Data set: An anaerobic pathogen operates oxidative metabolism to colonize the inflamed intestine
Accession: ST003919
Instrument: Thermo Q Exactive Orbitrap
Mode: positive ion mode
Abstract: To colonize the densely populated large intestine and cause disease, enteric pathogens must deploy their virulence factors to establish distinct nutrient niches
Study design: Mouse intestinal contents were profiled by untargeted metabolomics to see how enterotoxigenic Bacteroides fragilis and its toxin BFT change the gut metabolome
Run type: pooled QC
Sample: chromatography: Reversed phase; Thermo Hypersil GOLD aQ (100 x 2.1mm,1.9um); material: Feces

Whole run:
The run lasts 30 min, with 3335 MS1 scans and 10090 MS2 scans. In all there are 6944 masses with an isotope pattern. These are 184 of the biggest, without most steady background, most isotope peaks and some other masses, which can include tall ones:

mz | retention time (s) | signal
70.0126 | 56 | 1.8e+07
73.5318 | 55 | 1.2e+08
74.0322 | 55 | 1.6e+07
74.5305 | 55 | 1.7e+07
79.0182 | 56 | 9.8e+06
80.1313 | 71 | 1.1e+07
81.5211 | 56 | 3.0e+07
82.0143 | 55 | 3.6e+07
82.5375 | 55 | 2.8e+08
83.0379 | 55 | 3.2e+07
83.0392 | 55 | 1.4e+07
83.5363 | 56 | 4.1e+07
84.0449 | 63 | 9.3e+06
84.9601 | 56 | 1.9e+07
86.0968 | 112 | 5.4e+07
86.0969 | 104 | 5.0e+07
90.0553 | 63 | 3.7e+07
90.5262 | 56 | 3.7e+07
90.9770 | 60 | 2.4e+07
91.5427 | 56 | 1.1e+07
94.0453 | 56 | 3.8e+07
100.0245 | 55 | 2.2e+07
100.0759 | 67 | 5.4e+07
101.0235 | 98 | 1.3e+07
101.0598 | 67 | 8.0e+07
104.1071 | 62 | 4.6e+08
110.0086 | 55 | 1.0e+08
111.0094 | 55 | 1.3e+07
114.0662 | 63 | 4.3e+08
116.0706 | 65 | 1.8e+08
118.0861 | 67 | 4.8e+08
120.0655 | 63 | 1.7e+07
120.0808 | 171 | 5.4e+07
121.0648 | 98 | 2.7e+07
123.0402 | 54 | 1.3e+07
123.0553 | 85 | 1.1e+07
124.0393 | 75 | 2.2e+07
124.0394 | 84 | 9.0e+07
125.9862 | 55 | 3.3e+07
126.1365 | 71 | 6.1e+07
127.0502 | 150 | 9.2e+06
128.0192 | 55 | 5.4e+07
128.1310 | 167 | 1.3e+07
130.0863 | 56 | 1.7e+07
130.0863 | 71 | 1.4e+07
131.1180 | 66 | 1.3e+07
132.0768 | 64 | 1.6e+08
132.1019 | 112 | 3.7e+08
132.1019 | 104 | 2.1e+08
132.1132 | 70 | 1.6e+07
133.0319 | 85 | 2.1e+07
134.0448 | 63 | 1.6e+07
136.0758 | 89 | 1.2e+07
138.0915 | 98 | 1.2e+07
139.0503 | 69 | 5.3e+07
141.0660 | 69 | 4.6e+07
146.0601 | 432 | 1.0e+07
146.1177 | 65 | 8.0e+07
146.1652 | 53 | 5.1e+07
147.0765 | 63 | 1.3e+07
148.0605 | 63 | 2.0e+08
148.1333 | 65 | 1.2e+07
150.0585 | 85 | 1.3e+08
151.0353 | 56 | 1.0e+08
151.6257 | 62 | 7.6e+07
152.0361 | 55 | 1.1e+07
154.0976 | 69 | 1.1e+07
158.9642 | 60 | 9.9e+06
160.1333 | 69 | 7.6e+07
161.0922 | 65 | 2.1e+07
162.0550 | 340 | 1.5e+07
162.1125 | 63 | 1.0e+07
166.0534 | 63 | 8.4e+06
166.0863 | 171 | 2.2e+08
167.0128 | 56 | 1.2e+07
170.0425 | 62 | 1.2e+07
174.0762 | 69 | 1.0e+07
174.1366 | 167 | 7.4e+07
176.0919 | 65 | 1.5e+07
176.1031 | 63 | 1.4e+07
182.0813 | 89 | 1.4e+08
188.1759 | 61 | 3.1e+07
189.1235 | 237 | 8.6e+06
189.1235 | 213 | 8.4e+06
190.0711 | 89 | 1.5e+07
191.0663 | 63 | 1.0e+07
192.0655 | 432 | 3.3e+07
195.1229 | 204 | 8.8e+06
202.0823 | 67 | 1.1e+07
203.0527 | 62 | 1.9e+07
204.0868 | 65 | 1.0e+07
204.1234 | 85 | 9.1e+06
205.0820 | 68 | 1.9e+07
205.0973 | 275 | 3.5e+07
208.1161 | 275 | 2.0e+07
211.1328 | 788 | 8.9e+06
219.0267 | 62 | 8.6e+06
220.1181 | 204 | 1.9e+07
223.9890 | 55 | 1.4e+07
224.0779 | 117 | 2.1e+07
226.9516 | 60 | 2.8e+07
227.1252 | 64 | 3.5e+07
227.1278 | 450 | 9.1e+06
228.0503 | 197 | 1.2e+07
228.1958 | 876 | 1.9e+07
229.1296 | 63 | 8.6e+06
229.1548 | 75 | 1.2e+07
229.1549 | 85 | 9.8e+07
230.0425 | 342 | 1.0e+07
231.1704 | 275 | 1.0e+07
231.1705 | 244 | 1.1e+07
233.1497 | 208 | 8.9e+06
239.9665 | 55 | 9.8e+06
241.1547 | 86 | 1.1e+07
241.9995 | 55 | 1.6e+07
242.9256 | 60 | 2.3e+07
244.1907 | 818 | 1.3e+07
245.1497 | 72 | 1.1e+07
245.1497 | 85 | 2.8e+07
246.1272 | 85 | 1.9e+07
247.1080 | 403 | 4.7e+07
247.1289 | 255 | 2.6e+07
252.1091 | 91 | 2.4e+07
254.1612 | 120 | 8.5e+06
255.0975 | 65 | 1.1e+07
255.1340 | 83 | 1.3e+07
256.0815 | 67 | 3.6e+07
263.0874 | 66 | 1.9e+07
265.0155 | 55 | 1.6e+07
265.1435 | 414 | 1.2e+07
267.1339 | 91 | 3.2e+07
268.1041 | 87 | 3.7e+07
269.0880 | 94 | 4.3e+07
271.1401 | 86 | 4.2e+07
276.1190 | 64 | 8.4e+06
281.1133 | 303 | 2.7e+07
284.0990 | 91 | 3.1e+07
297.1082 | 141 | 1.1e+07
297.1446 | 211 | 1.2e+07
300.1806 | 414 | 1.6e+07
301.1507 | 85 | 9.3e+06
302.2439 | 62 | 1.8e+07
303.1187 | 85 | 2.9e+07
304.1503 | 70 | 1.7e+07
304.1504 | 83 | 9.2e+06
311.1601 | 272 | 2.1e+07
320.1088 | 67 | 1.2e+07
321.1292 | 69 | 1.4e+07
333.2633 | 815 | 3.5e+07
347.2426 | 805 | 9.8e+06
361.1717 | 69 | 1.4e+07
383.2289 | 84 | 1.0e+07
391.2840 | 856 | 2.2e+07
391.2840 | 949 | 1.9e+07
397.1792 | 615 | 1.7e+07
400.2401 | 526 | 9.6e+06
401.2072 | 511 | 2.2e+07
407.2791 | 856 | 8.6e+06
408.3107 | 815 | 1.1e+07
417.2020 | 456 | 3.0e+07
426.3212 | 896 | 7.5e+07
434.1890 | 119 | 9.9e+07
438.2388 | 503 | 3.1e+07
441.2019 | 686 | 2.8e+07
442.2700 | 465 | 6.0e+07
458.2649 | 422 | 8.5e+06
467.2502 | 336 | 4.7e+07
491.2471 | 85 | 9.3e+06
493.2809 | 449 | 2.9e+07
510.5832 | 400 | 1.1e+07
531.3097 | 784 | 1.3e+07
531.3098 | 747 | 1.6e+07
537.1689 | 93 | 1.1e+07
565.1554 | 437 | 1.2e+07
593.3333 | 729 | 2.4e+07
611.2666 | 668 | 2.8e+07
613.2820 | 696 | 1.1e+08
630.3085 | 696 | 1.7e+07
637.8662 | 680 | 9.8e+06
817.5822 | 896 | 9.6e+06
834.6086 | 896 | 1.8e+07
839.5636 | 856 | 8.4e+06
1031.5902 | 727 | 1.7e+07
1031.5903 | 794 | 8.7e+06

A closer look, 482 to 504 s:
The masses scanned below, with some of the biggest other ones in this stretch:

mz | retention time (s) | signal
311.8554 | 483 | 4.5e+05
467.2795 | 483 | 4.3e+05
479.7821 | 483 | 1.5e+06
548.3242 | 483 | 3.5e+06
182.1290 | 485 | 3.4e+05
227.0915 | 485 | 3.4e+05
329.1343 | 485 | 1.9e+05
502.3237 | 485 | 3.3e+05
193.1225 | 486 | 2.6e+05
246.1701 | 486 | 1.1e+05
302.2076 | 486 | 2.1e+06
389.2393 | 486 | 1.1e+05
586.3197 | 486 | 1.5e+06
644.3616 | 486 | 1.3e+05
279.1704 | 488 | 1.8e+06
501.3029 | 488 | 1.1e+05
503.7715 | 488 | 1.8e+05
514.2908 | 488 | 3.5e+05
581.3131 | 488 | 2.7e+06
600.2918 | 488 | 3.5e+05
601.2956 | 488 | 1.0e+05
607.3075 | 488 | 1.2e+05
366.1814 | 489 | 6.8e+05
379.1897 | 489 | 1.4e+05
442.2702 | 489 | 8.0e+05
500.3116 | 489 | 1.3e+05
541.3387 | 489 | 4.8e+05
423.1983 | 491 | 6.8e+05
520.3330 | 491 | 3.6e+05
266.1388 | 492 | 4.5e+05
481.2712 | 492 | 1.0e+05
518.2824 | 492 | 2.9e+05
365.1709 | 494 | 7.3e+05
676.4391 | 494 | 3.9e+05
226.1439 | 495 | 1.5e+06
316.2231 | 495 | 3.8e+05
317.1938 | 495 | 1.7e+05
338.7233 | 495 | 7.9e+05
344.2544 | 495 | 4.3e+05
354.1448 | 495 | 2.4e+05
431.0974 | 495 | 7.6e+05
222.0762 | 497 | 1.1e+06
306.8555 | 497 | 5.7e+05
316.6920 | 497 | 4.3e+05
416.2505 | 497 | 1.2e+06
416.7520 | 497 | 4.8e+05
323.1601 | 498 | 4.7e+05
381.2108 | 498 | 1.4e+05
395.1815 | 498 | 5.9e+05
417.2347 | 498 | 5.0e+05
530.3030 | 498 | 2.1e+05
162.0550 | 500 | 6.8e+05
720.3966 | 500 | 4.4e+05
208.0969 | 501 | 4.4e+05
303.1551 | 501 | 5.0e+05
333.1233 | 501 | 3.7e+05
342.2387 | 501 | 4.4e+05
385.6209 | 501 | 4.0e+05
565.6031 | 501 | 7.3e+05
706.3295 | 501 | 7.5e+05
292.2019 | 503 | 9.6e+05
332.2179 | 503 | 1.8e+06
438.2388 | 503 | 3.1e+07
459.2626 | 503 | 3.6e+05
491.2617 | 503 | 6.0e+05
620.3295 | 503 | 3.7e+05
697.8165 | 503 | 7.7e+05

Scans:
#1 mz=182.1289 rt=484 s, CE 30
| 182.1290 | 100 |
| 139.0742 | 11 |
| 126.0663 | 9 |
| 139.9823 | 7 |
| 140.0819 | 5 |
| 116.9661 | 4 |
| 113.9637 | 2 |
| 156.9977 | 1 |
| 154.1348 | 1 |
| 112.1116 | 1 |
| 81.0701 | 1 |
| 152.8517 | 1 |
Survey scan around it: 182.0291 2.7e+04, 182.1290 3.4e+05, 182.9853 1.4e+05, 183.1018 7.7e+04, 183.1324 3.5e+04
Composition C9H16N3O+; not identified further. May be an in-source fragment.
Peak assignments: m/z 81.0701 C6H9+ | m/z 112.1116 C7H14N+ loss of C2H2N2O | m/z 126.0663 C5H8N3O+ loss of C4H8 | m/z 139.0742 C6H9N3O+• | m/z 140.0819 C6H10N3O+ loss of C3H6 | m/z 154.1348 C8H16N3+ loss of CO | m/z 182.1290 precursor

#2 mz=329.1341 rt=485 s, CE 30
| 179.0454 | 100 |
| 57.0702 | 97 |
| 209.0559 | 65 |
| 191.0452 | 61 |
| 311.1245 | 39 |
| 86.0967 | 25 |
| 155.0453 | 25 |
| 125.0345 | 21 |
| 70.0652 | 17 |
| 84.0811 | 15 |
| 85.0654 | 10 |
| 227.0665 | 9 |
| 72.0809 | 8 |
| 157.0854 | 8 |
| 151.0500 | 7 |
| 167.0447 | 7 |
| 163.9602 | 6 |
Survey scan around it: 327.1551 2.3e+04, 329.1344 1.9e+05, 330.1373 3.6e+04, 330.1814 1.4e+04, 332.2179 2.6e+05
C14H21N2O7+; most likely C14H20N2O7 as [M+H]+. No structure assigned.
Peak assignments: m/z 57.0702 C4H9+ | m/z 70.0652 C4H8N+ | m/z 72.0809 C4H10N+ | m/z 84.0811 C5H10N+ | m/z 85.0654 C5H9O+ | m/z 86.0967 C5H12N+ | m/z 125.0345 C5H5N2O2+ | m/z 151.0500 C7H7N2O2+ | m/z 155.0453 C6H7N2O3+ | m/z 157.0854 C8H13O3+ | m/z 167.0447 C7H7N2O3+ | m/z 179.0454 C8H7N2O3+ | m/z 209.0559 C9H9N2O4+ | m/z 227.0665 C9H11N2O5+ | m/z 311.1245 C14H19N2O6+ loss of H2O

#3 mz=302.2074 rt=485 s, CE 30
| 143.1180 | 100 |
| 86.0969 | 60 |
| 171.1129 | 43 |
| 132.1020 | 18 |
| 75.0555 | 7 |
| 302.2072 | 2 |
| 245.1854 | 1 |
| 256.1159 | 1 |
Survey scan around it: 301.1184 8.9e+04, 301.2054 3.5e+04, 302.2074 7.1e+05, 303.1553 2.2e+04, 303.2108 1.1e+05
C14H28N3O4+; most likely C14H27N3O4 as [M+H]+. No structure assigned.
Candidates for C14H27N3O4 [M+H]+, with the chance of each: 0.17 Gly-Ile-Ile, CCC(C)C(NC(=O)C(NC(=O)CN)C(C)CC)C(=O)O | 0.05 Gly-Leu-Ile, CCC(C)C(NC(=O)C(CC(C)C)NC(=O)CN)C(=O)O | 0.04 Gly-Ile-Leu, CCC(C)C(NC(=O)CN)C(=O)NC(CC(C)C)C(=O)O | 0.74 none of these
Peak assignments: m/z 75.0555 C2H7N2O+ | m/z 86.0969 C5H12N+ | m/z 132.1020 C6H14NO2+ | m/z 143.1180 C7H15N2O+ | m/z 171.1129 C8H15N2O2+ | m/z 302.2072 precursor

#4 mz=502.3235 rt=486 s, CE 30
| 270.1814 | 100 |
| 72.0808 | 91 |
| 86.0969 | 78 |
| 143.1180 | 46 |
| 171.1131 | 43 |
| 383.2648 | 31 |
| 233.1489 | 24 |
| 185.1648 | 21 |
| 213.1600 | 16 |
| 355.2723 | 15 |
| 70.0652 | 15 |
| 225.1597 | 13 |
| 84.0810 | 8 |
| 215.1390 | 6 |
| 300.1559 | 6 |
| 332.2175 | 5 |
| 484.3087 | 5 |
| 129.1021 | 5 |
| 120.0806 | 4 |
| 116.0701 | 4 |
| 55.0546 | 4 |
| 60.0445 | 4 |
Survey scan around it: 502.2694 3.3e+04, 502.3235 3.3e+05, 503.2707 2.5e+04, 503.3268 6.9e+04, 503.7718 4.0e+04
C23H44N5O7+; most likely C23H43N5O7 as [M+H]+. No structure assigned. Likely class: Carboxylic acids and derivatives.
Peak assignments: m/z 70.0652 C4H8N+ | m/z 72.0808 C4H10N+ | m/z 84.0810 C5H10N+ | m/z 86.0969 C5H12N+ | m/z 129.1021 C6H13N2O+ | m/z 143.1180 C7H15N2O+ | m/z 171.1131 C8H15N2O2+ | m/z 185.1648 C10H21N2O+ | m/z 213.1600 C11H21N2O2+ | m/z 215.1390 C10H19N2O3+ | m/z 225.1597 C12H21N2O2+ | m/z 233.1489 C10H21N2O4+ | m/z 270.1814 C13H24N3O3+ | m/z 300.1559 C13H22N3O5+ | m/z 332.2175 C15H30N3O5+ | m/z 383.2648 C19H35N4O4+

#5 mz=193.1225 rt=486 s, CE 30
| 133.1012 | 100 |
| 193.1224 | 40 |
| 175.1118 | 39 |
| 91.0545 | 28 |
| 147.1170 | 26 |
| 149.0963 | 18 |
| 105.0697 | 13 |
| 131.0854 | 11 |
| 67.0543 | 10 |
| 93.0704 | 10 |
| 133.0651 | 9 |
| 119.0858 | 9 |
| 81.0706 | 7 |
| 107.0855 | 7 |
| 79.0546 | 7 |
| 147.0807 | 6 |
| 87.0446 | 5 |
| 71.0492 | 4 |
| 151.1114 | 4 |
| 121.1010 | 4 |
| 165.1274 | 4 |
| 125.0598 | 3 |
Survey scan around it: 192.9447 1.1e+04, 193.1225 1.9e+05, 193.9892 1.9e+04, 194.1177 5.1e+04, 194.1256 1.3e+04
Composition C12H17O2+; not identified further.
Peak assignments: m/z 67.0543 C5H7+ | m/z 71.0492 C4H7O+ | m/z 79.0546 C6H7+ | m/z 81.0706 C6H9+ | m/z 87.0446 C4H7O2+ | m/z 91.0545 C7H7+ | m/z 93.0704 C7H9+ | m/z 105.0697 C8H9+ loss of C4H8O2 | m/z 107.0855 C8H11+ loss of C4H6O2 | m/z 119.0858 C9H11+ loss of C3H6O2 | m/z 121.1010 C9H13+ loss of C3H4O2 | m/z 131.0854 C10H11+ loss of C2H6O2 | m/z 133.0651 C9H9O+ loss of C3H8O | m/z 133.1012 C10H13+ loss of C2H4O2 | m/z 147.0807 C10H11O+ loss of C2H6O | m/z 147.1170 C11H15+ loss of CH2O2 | m/z 149.0963 C10H13O+ loss of C2H4O | m/z 151.1114 C10H15O+ loss of C2H2O | m/z 175.1118 C12H15O+ loss of H2O | m/z 193.1224 precursor

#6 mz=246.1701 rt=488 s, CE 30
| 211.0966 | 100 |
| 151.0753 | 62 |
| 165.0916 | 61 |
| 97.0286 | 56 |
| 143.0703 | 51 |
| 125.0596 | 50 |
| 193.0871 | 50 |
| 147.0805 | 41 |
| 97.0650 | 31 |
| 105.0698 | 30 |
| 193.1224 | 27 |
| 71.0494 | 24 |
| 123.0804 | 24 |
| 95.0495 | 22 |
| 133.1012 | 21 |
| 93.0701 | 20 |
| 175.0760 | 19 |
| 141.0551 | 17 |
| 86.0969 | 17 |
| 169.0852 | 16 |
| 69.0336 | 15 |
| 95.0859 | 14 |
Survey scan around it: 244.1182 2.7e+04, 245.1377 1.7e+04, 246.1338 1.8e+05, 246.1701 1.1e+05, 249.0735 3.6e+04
Tentative composition C12H24NO4+. The spectrum may be mixed.
Peak assignments: m/z 69.0336 C4H5O+ | m/z 71.0494 C4H7O+ | m/z 86.0969 C5H12N+ | m/z 93.0701 C7H9+ | m/z 95.0495 C6H7O+ | m/z 95.0859 C7H11+ | m/z 97.0286 C5H5O2+ | m/z 97.0650 C6H9O+ | m/z 105.0698 C8H9+ | m/z 123.0804 C8H11O+ | m/z 125.0596 C7H9O2+ | m/z 133.1012 C10H13+ | m/z 143.0703 C7H11O3+ | m/z 147.0805 C10H11O+ | m/z 151.0753 C9H11O2+ | m/z 165.0916 C10H13O2+ | m/z 169.0852 C9H13O3+ | m/z 193.1224 C12H17O2+ loss of 2 H2O + NH3

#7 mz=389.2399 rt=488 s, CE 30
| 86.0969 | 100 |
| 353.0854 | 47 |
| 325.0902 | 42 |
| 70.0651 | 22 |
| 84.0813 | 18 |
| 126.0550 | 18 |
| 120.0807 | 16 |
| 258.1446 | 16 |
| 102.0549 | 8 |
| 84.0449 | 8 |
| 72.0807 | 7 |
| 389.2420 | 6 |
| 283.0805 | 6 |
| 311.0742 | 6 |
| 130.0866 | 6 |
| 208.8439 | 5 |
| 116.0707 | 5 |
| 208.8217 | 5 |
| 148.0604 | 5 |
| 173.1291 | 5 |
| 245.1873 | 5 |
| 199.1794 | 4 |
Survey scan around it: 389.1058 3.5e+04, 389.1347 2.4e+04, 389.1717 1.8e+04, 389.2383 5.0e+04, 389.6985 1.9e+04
Tentative composition C17H33N4O6+. The call may need more than this one scan. The spectrum may be mixed.
Candidates for C17H32N4O6 [M+H]+, with the chance of each: 0.12 CC(C)CC(NC(=O)C(NC(=O)CN)C(C)O)C(=O)NC(C(=O)O)C(C)C (in silico) | 0.88 none of these
Peak assignments: m/z 70.0651 C4H8N+ | m/z 72.0807 C4H10N+ | m/z 84.0449 C4H6NO+ | m/z 84.0813 C5H10N+ | m/z 86.0969 C5H12N+ | m/z 102.0549 C4H8NO2+ | m/z 116.0707 C5H10NO2+ | m/z 120.0807 C8H10N+ | m/z 126.0550 C6H8NO2+ | m/z 130.0866 C6H12NO2+ | m/z 148.0604 C5H10NO4+ | m/z 173.1291 C8H17N2O2+ | m/z 258.1446 C11H20N3O4+ | m/z 389.2420 precursor

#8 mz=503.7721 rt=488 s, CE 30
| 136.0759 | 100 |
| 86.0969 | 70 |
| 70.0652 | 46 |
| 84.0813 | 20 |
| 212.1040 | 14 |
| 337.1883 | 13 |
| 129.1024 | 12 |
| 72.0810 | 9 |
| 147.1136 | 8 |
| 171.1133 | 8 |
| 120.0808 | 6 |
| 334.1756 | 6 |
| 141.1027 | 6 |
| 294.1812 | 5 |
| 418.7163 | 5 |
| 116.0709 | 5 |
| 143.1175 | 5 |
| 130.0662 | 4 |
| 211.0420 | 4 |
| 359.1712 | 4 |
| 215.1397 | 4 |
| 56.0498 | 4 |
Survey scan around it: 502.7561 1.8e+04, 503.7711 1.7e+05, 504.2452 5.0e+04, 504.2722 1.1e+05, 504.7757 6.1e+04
Small ions: 171.1133 C8H15N2O2+, 141.1027 C7H13N2O+, 136.0759 C8H10NO+, 129.1024 C6H13N2O+, 120.0808 C8H10N+, 116.0709 C5H10NO2+, 86.0969 C5H12N+, 84.0813 C5H10N+, 72.0810 C4H10N+, 70.0652 C4H8N+. Possible markers: 136.0759 (tyrosine immonium), 86.0969 (leucine or isoleucine immonium), 84.0813 (lysine or pipecolate immonium). Formula: undetermined. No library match.

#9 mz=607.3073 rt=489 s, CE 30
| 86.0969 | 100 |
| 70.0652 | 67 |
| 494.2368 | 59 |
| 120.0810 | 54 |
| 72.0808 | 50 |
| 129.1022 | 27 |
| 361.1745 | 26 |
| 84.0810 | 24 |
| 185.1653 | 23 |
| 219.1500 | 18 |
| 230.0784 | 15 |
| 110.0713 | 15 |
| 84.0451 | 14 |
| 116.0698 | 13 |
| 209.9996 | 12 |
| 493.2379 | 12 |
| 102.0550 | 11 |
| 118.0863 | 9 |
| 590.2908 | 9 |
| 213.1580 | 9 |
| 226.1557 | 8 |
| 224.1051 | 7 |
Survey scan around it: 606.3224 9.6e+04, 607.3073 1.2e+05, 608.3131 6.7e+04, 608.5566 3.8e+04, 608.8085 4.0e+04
Small ions: 129.1022 C6H13N2O+, 120.0810 C8H10N+, 118.0863 C5H12NO2+, 110.0713 C5H8N3+, 102.0550 C4H8NO2+, 86.0969 C5H12N+, 84.0810 C5H10N+, 72.0808 C4H10N+, 70.0652 C4H8N+. Possible markers: 120.0810 (phenylalanine immonium), 86.0969 (leucine or isoleucine immonium), 84.0810 (lysine or pipecolate immonium). Formula: undetermined. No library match.

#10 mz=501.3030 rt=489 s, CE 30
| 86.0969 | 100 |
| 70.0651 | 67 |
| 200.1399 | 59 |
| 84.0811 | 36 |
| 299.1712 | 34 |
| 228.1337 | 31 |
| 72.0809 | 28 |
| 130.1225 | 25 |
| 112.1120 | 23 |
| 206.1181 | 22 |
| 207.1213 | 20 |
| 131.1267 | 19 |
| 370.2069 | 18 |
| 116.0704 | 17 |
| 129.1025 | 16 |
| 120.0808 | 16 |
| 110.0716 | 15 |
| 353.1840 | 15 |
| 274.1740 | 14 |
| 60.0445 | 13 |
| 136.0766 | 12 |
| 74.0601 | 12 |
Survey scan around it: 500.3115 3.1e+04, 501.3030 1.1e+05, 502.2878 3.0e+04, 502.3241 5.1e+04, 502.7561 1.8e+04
Tentative composition C22H41N6O7+. The call may need more than this one scan.
Peak assignments: m/z 60.0445 C2H6NO+ | m/z 70.0651 C4H8N+ | m/z 72.0809 C4H10N+ | m/z 74.0601 C3H8NO+ | m/z 84.0811 C5H10N+ | m/z 86.0969 C5H12N+ | m/z 110.0716 C5H8N3+ | m/z 112.1120 C7H14N+ | m/z 116.0704 C5H10NO2+ | m/z 120.0808 C8H10N+ | m/z 129.1025 C6H13N2O+ | m/z 130.1225 C7H16NO+ | m/z 136.0766 C8H10NO+ | m/z 200.1399 C9H18N3O2+ | m/z 206.1181 C12H16NO2+ | m/z 228.1337 C10H18N3O3+ | m/z 299.1712 C13H23N4O4+

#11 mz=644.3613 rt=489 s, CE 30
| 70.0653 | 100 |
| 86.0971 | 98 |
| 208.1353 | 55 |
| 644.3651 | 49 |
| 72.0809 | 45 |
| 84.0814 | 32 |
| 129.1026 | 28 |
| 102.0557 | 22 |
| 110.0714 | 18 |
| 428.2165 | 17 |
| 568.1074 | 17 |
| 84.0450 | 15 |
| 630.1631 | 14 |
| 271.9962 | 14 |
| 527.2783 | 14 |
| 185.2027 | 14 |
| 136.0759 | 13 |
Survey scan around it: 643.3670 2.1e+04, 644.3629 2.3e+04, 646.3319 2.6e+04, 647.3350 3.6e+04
C28H50N7O10+; most likely C28H49N7O10 as [M+H]+. No structure assigned. A better scan would help confirm this.
Peak assignments: m/z 70.0653 C4H8N+ | m/z 72.0809 C4H10N+ | m/z 84.0450 C4H6NO+ | m/z 84.0814 C5H10N+ | m/z 86.0971 C5H12N+ | m/z 102.0557 C4H8NO2+ | m/z 110.0714 C5H8N3+ | m/z 129.1026 C6H13N2O+ | m/z 136.0759 C8H10NO+ | m/z 428.2165 C20H32N2O8+• | m/z 644.3651 precursor

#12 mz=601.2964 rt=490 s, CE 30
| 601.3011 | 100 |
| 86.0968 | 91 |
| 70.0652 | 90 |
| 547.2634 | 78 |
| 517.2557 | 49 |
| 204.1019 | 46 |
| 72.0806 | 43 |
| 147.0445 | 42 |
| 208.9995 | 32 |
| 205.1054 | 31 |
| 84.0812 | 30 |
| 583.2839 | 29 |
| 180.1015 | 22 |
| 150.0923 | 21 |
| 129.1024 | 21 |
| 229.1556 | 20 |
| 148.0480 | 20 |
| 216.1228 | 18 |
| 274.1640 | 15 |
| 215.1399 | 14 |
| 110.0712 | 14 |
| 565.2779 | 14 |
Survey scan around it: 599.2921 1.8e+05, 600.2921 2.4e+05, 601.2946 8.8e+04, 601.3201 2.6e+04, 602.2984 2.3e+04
C31H42N3O9+; most likely C31H41N3O9 as [M+H]+. No structure assigned. The selected precursor is its M+1 isotope peak.

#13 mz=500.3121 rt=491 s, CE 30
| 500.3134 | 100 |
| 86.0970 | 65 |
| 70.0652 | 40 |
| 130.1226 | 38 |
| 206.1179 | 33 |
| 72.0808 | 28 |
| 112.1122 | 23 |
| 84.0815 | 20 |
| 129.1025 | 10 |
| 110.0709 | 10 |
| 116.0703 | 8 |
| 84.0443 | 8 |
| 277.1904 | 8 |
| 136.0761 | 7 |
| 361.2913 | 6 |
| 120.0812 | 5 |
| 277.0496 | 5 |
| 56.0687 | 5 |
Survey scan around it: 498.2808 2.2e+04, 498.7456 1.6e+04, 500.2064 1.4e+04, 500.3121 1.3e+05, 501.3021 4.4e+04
Ranked ion formulas (unconfirmed): C28H42N3O5+, score 0.60. If right, neutral C28H41N3O5, [M+H]+. Under C28H42N3O5+: fragments: 277.1904 C16H25N2O2+, 206.1179 C12H16NO2+, 136.0761 C8H10NO+, 130.1226 C7H16NO+, 129.1025 C6H13N2O+, 120.0812 C8H10N+, 116.0703 C5H10NO2+, 112.1122 C7H14N+, 110.0709 C5H8N3+, 86.0970 C5H12N+, 84.0815 C5H10N+, 84.0443 C4H6NO+, 72.0808 C4H10N+, 70.0652 C4H8N+. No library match.

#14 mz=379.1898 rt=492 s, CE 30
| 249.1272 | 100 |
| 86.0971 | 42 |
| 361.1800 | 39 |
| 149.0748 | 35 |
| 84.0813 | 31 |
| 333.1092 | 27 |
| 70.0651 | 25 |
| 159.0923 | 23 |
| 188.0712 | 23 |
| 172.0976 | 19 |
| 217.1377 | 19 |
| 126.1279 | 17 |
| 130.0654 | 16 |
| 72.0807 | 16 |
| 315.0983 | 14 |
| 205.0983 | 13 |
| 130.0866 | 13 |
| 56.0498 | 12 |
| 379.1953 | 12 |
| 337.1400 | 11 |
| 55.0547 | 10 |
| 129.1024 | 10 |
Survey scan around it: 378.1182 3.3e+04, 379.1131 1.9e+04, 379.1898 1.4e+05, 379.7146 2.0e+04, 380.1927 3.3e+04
Losses from the precursor: H2O to 361.1800, C6H10O5 to 217.1377. Ranked ion formulas (unconfirmed): C16H31N2O6S+, score 0.79; C19H28ClN4O2+, score 0.09. If right, neutral C16H30N2O6S, [M+H]+. Under C16H31N2O6S+: fragment formulas: 361.1800 C16H29N2O5S+, 249.1272 C10H21N2O3S+, 217.1377 C10H21N2OS+, 188.0712 C11H10NO2+, 172.0976 C8H14NO3+, 159.0923 C10H11N2+, 149.0748 C5H13N2OS+, 130.0866 C6H12NO2+, 130.0654 C9H8N+, 129.1024 C6H13N2O+, 126.1279 C8H16N+, 86.0971 C5H12N+, 84.0813 C5H10N+, 72.0807 C4H10N+, 70.0651 C4H8N+, 56.0498 C3H6N+, 55.0547 C4H7+. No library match.

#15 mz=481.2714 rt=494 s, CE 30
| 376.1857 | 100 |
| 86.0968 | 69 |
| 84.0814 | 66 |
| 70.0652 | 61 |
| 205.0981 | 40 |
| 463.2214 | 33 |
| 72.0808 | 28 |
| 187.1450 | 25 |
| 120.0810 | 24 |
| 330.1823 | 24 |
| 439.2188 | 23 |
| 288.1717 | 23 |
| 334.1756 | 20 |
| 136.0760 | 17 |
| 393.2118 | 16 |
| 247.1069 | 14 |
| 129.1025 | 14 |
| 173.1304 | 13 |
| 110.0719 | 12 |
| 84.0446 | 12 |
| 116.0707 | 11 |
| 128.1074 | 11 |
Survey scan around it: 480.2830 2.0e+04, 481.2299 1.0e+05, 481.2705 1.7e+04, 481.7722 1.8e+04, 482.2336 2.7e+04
Small ions: 136.0760 C8H10NO+, 129.1025 C6H13N2O+, 128.1074 C7H14NO+, 120.0810 C8H10N+, 116.0707 C5H10NO2+, 86.0968 C5H12N+, 84.0814 C5H10N+, 84.0446 C4H6NO+, 72.0808 C4H10N+, 70.0652 C4H8N+. Possible markers: 136.0760 (tyrosine immonium), 120.0810 (phenylalanine immonium), 86.0968 (leucine or isoleucine immonium). Formula: undetermined. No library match. The spectrum may be mixed.

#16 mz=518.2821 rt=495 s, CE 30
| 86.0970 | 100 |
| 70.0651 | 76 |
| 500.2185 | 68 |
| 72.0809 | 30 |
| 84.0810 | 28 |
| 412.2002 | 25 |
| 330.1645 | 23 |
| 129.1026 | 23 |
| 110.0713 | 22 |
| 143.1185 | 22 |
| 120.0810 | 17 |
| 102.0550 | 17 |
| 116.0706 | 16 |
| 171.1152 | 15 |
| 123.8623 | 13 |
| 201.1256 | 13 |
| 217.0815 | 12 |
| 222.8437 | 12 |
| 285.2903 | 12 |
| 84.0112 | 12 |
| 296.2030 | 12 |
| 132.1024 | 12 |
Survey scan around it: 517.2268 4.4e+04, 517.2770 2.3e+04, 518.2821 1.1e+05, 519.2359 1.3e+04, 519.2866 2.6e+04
C22H40N5O9+; most likely C22H39N5O9 as [M+H]+. No structure assigned. Likely class: Carboxylic acids and derivatives. A better scan would help confirm this.
Peak assignments: m/z 70.0651 C4H8N+ | m/z 72.0809 C4H10N+ | m/z 84.0810 C5H10N+ | m/z 86.0970 C5H12N+ | m/z 102.0550 C4H8NO2+ | m/z 110.0713 C5H8N3+ | m/z 116.0706 C5H10NO2+ | m/z 120.0810 C8H10N+ | m/z 129.1026 C6H13N2O+ | m/z 132.1024 C6H14NO2+ | m/z 143.1185 C7H15N2O+ | m/z 201.1256 C12H15N3+• | m/z 217.0815 C8H13N2O5+ | m/z 285.2903 C17H37N2O+

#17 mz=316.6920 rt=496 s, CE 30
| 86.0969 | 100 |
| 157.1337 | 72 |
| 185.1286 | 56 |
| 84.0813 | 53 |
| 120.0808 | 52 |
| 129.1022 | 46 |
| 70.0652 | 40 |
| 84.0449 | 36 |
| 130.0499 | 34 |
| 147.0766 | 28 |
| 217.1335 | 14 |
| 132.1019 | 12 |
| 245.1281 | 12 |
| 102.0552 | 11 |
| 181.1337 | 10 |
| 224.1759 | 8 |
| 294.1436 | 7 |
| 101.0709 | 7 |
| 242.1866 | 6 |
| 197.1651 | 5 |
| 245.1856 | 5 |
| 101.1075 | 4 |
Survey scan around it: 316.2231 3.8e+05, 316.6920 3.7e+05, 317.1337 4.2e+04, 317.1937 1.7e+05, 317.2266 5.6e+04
Small ions: 102.0552 C4H8NO2+, 101.0709 C4H9N2O+, 86.0969 C5H12N+, 84.0813 C5H10N+, 84.0449 C4H6NO+, 70.0652 C4H8N+. Possible markers: 86.0969 (leucine or isoleucine immonium), 84.0813 (lysine or pipecolate immonium), 84.0449 (glutamate or glutamine fragment). Formula: undetermined. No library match. The spectrum may be mixed.

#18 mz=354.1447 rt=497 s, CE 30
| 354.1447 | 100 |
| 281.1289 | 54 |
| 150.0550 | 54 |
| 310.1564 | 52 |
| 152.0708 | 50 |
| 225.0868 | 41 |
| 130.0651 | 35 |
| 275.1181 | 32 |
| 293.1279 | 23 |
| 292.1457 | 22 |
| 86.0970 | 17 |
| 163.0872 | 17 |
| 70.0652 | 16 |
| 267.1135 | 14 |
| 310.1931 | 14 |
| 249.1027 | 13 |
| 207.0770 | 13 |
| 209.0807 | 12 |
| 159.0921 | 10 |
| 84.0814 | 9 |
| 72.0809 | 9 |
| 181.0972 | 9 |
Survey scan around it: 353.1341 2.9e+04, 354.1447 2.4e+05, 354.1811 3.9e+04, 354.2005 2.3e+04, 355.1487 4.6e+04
C19H20N3O4+; most likely C19H19N3O4 as [M+H]+. No structure assigned.
Candidates for C19H19N3O4 [M+H]+, with the chance of each: 0.27 Cc1ncc(CO)c(C2NC(C(=O)O)Cc3c2[nH]c2ccccc32)c1O | 0.09 Cc1ncc(CO)c(C=NC(Cc2c[nH]c3ccccc23)C(=O)O)c1O | 0.03 O=C(O)C1=CC(=CC=NC(Cc2c[nH]c3ccccc23)C(=O)O)CCN1 | 0.61 none of these
Peak assignments: m/z 70.0652 C4H8N+ | m/z 72.0809 C4H10N+ | m/z 84.0814 C5H10N+ | m/z 86.0970 C5H12N+ | m/z 130.0651 C9H8N+ | m/z 150.0550 C8H8NO2+ | m/z 152.0708 C8H10NO2+ | m/z 159.0921 C10H11N2+ | m/z 163.0872 C9H11N2O+ | m/z 181.0972 C9H13N2O2+ | m/z 207.0770 C10H11N2O3+ | m/z 209.0807 C11H13O4+ | m/z 225.0868 C10H13N2O4+ | m/z 249.1027 C16H13N2O+ | m/z 267.1135 C16H15N2O2+ loss of C3H5NO2 | m/z 275.1181 C18H15N2O+ loss of CH5NO3 | m/z 281.1289 C17H17N2O2+ loss of C2H3NO2 | m/z 292.1457 C18H18N3O+ loss of CH2O3 | m/z 293.1279 C18H17N2O2+ loss of CH3NO2 | m/z 354.1447 precursor

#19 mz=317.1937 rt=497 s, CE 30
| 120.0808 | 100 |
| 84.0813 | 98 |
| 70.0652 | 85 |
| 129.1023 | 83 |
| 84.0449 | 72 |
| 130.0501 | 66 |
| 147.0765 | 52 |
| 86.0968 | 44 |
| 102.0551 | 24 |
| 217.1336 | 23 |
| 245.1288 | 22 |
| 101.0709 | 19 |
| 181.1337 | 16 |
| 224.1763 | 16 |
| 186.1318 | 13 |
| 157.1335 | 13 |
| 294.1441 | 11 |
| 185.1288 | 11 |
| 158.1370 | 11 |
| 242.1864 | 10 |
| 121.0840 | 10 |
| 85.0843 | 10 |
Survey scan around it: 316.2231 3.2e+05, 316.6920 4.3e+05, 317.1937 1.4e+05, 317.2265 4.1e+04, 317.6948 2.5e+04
Small ions: 157.1335 C8H17N2O+, 129.1023 C6H13N2O+, 120.0808 C8H10N+, 102.0551 C4H8NO2+, 101.0709 C4H9N2O+, 86.0968 C5H12N+, 84.0813 C5H10N+, 84.0449 C4H6NO+, 70.0652 C4H8N+. Possible markers: 120.0808 (phenylalanine immonium), 86.0968 (leucine or isoleucine immonium), 84.0813 (lysine or pipecolate immonium). Formula: undetermined. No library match. The spectrum may be mixed.

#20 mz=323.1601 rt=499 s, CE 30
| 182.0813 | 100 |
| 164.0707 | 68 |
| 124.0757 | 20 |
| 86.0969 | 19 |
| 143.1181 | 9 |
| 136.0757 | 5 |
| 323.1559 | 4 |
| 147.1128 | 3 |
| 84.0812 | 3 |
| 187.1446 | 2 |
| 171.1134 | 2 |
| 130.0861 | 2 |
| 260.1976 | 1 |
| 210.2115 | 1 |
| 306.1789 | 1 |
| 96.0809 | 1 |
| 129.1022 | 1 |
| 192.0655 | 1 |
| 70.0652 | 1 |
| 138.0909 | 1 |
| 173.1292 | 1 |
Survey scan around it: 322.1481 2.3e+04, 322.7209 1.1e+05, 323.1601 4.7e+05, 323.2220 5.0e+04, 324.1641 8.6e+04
Tentative composition C16H23N2O5+.
Peak assignments: m/z 86.0969 C5H12N+ | m/z 124.0757 C7H10NO+ | m/z 136.0757 C8H10NO+ | m/z 143.1181 C7H15N2O+ | m/z 164.0707 C9H10NO2+ | m/z 182.0813 C9H12NO3+

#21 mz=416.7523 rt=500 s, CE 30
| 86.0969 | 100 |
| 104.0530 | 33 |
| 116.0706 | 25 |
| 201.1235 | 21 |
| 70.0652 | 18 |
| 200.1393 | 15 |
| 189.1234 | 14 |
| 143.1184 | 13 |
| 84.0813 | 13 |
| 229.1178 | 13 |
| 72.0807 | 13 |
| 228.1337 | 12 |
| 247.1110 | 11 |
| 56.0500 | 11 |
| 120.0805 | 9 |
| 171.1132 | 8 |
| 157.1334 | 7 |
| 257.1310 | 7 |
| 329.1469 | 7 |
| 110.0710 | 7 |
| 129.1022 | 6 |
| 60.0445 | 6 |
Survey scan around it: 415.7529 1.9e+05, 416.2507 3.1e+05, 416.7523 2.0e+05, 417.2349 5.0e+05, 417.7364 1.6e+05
Small ions: 171.1132 C8H15N2O2+, 157.1334 C8H17N2O+, 143.1184 C7H15N2O+, 129.1022 C6H13N2O+, 120.0805 C8H10N+, 116.0706 C5H10NO2+, 110.0710 C5H8N3+, 86.0969 C5H12N+, 84.0813 C5H10N+, 72.0807 C4H10N+, 70.0652 C4H8N+, 60.0445 C2H6NO+, 56.0500 C3H6N+. Possible markers: 86.0969 (leucine or isoleucine immonium), 70.0652 (proline immonium). Formula: undetermined. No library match. The spectrum may be mixed.

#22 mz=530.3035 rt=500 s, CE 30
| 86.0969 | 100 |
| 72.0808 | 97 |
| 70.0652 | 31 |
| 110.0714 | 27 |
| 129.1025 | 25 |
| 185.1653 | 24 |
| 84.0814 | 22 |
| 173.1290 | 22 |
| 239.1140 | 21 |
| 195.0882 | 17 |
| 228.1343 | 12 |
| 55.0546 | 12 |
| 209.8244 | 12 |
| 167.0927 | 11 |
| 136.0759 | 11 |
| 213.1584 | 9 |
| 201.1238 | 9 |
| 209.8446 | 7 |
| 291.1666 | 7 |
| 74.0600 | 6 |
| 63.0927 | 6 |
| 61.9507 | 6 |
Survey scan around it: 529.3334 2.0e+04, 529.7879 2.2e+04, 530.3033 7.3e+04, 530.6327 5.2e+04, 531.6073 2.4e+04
Small ions: 173.1290 C8H17N2O2+, 167.0927 C7H11N4O+, 136.0759 C8H10NO+, 129.1025 C6H13N2O+, 110.0714 C5H8N3+, 86.0969 C5H12N+, 74.0600 C3H8NO+, 72.0808 C4H10N+, 70.0652 C4H8N+, 55.0546 C4H7+. Possible markers: 110.0714 (histidine immonium), 86.0969 (leucine or isoleucine immonium), 70.0652 (proline immonium). Ranked ion formulas (unconfirmed): C20H44N5O11+, score 0.13. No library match. The spectrum may be mixed.

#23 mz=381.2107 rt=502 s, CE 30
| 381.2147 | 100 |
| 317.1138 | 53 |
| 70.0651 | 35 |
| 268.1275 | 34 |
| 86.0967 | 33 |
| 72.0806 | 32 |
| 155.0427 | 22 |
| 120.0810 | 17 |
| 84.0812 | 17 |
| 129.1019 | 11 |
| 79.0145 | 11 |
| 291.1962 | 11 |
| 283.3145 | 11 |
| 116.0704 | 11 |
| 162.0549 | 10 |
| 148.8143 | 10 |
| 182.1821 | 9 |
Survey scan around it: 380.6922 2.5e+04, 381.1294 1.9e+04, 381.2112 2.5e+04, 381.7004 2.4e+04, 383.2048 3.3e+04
Small ions: 129.1019 C6H13N2O+, 120.0810 C8H10N+, 116.0704 C5H10NO2+, 86.0967 C5H12N+, 84.0812 C5H10N+, 72.0806 C4H10N+, 70.0651 C4H8N+. Possible markers: 120.0810 (phenylalanine immonium), 86.0967 (leucine or isoleucine immonium), 84.0812 (lysine or pipecolate immonium). Formula: undetermined. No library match. The spectrum may be mixed.

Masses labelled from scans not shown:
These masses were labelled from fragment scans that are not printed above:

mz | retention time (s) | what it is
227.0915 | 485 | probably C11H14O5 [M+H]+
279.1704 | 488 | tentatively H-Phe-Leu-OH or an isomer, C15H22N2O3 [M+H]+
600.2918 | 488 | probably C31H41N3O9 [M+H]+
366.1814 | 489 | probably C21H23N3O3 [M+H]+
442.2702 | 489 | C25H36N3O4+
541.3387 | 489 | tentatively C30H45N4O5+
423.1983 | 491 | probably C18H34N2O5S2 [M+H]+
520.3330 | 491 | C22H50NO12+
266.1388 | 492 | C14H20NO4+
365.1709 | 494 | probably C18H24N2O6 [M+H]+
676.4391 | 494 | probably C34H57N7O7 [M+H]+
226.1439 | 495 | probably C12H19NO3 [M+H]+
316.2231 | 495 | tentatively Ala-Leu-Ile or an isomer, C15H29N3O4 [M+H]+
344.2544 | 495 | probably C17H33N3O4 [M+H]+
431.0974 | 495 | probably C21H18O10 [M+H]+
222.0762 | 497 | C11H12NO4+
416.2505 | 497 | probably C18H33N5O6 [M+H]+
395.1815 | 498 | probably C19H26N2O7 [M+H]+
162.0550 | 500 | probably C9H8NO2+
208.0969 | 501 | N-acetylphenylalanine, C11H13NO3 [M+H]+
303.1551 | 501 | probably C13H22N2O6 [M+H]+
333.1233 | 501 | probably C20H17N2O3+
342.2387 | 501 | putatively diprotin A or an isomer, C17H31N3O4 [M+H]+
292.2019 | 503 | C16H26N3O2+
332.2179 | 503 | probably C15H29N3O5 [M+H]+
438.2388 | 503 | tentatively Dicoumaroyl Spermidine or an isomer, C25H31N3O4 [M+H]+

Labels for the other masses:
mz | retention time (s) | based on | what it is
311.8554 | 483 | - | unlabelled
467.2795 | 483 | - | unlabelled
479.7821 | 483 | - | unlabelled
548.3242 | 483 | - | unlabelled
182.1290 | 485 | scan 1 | C9H16N3O+
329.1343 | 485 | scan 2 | probably C14H20N2O7 [M+H]+
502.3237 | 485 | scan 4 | probably C23H43N5O7 [M+H]+
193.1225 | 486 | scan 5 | C12H17O2+
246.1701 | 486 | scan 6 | tentatively C12H24NO4+ (the spectrum may be mixed)
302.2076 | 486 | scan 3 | probably C14H27N3O4 [M+H]+
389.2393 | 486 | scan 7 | tentatively C17H33N4O6+ (the spectrum may be mixed)
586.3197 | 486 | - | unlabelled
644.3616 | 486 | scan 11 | probably C28H49N7O10 [M+H]+
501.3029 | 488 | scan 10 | tentatively C22H41N6O7+
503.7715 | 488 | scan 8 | unlabelled
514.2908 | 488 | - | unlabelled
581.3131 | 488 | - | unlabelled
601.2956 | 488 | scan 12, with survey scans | probably an isotope peak of 599.3010
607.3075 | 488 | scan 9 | unlabelled
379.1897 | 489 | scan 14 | unlabelled
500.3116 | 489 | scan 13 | unlabelled
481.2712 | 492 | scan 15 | unlabelled
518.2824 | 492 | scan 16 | probably C22H39N5O9 [M+H]+
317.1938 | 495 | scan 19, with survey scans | probably an isotope peak of 316.6920
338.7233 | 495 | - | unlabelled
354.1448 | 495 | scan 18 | probably C19H19N3O4 [M+H]+
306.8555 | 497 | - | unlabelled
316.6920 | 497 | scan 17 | unlabelled
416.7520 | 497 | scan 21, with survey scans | probably an isotope peak of 416.2505
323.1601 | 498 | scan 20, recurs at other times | tentatively C16H23N2O5+ (perhaps background, or a peak's tail)
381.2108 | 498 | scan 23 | unlabelled
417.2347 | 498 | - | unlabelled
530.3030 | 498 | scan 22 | unlabelled
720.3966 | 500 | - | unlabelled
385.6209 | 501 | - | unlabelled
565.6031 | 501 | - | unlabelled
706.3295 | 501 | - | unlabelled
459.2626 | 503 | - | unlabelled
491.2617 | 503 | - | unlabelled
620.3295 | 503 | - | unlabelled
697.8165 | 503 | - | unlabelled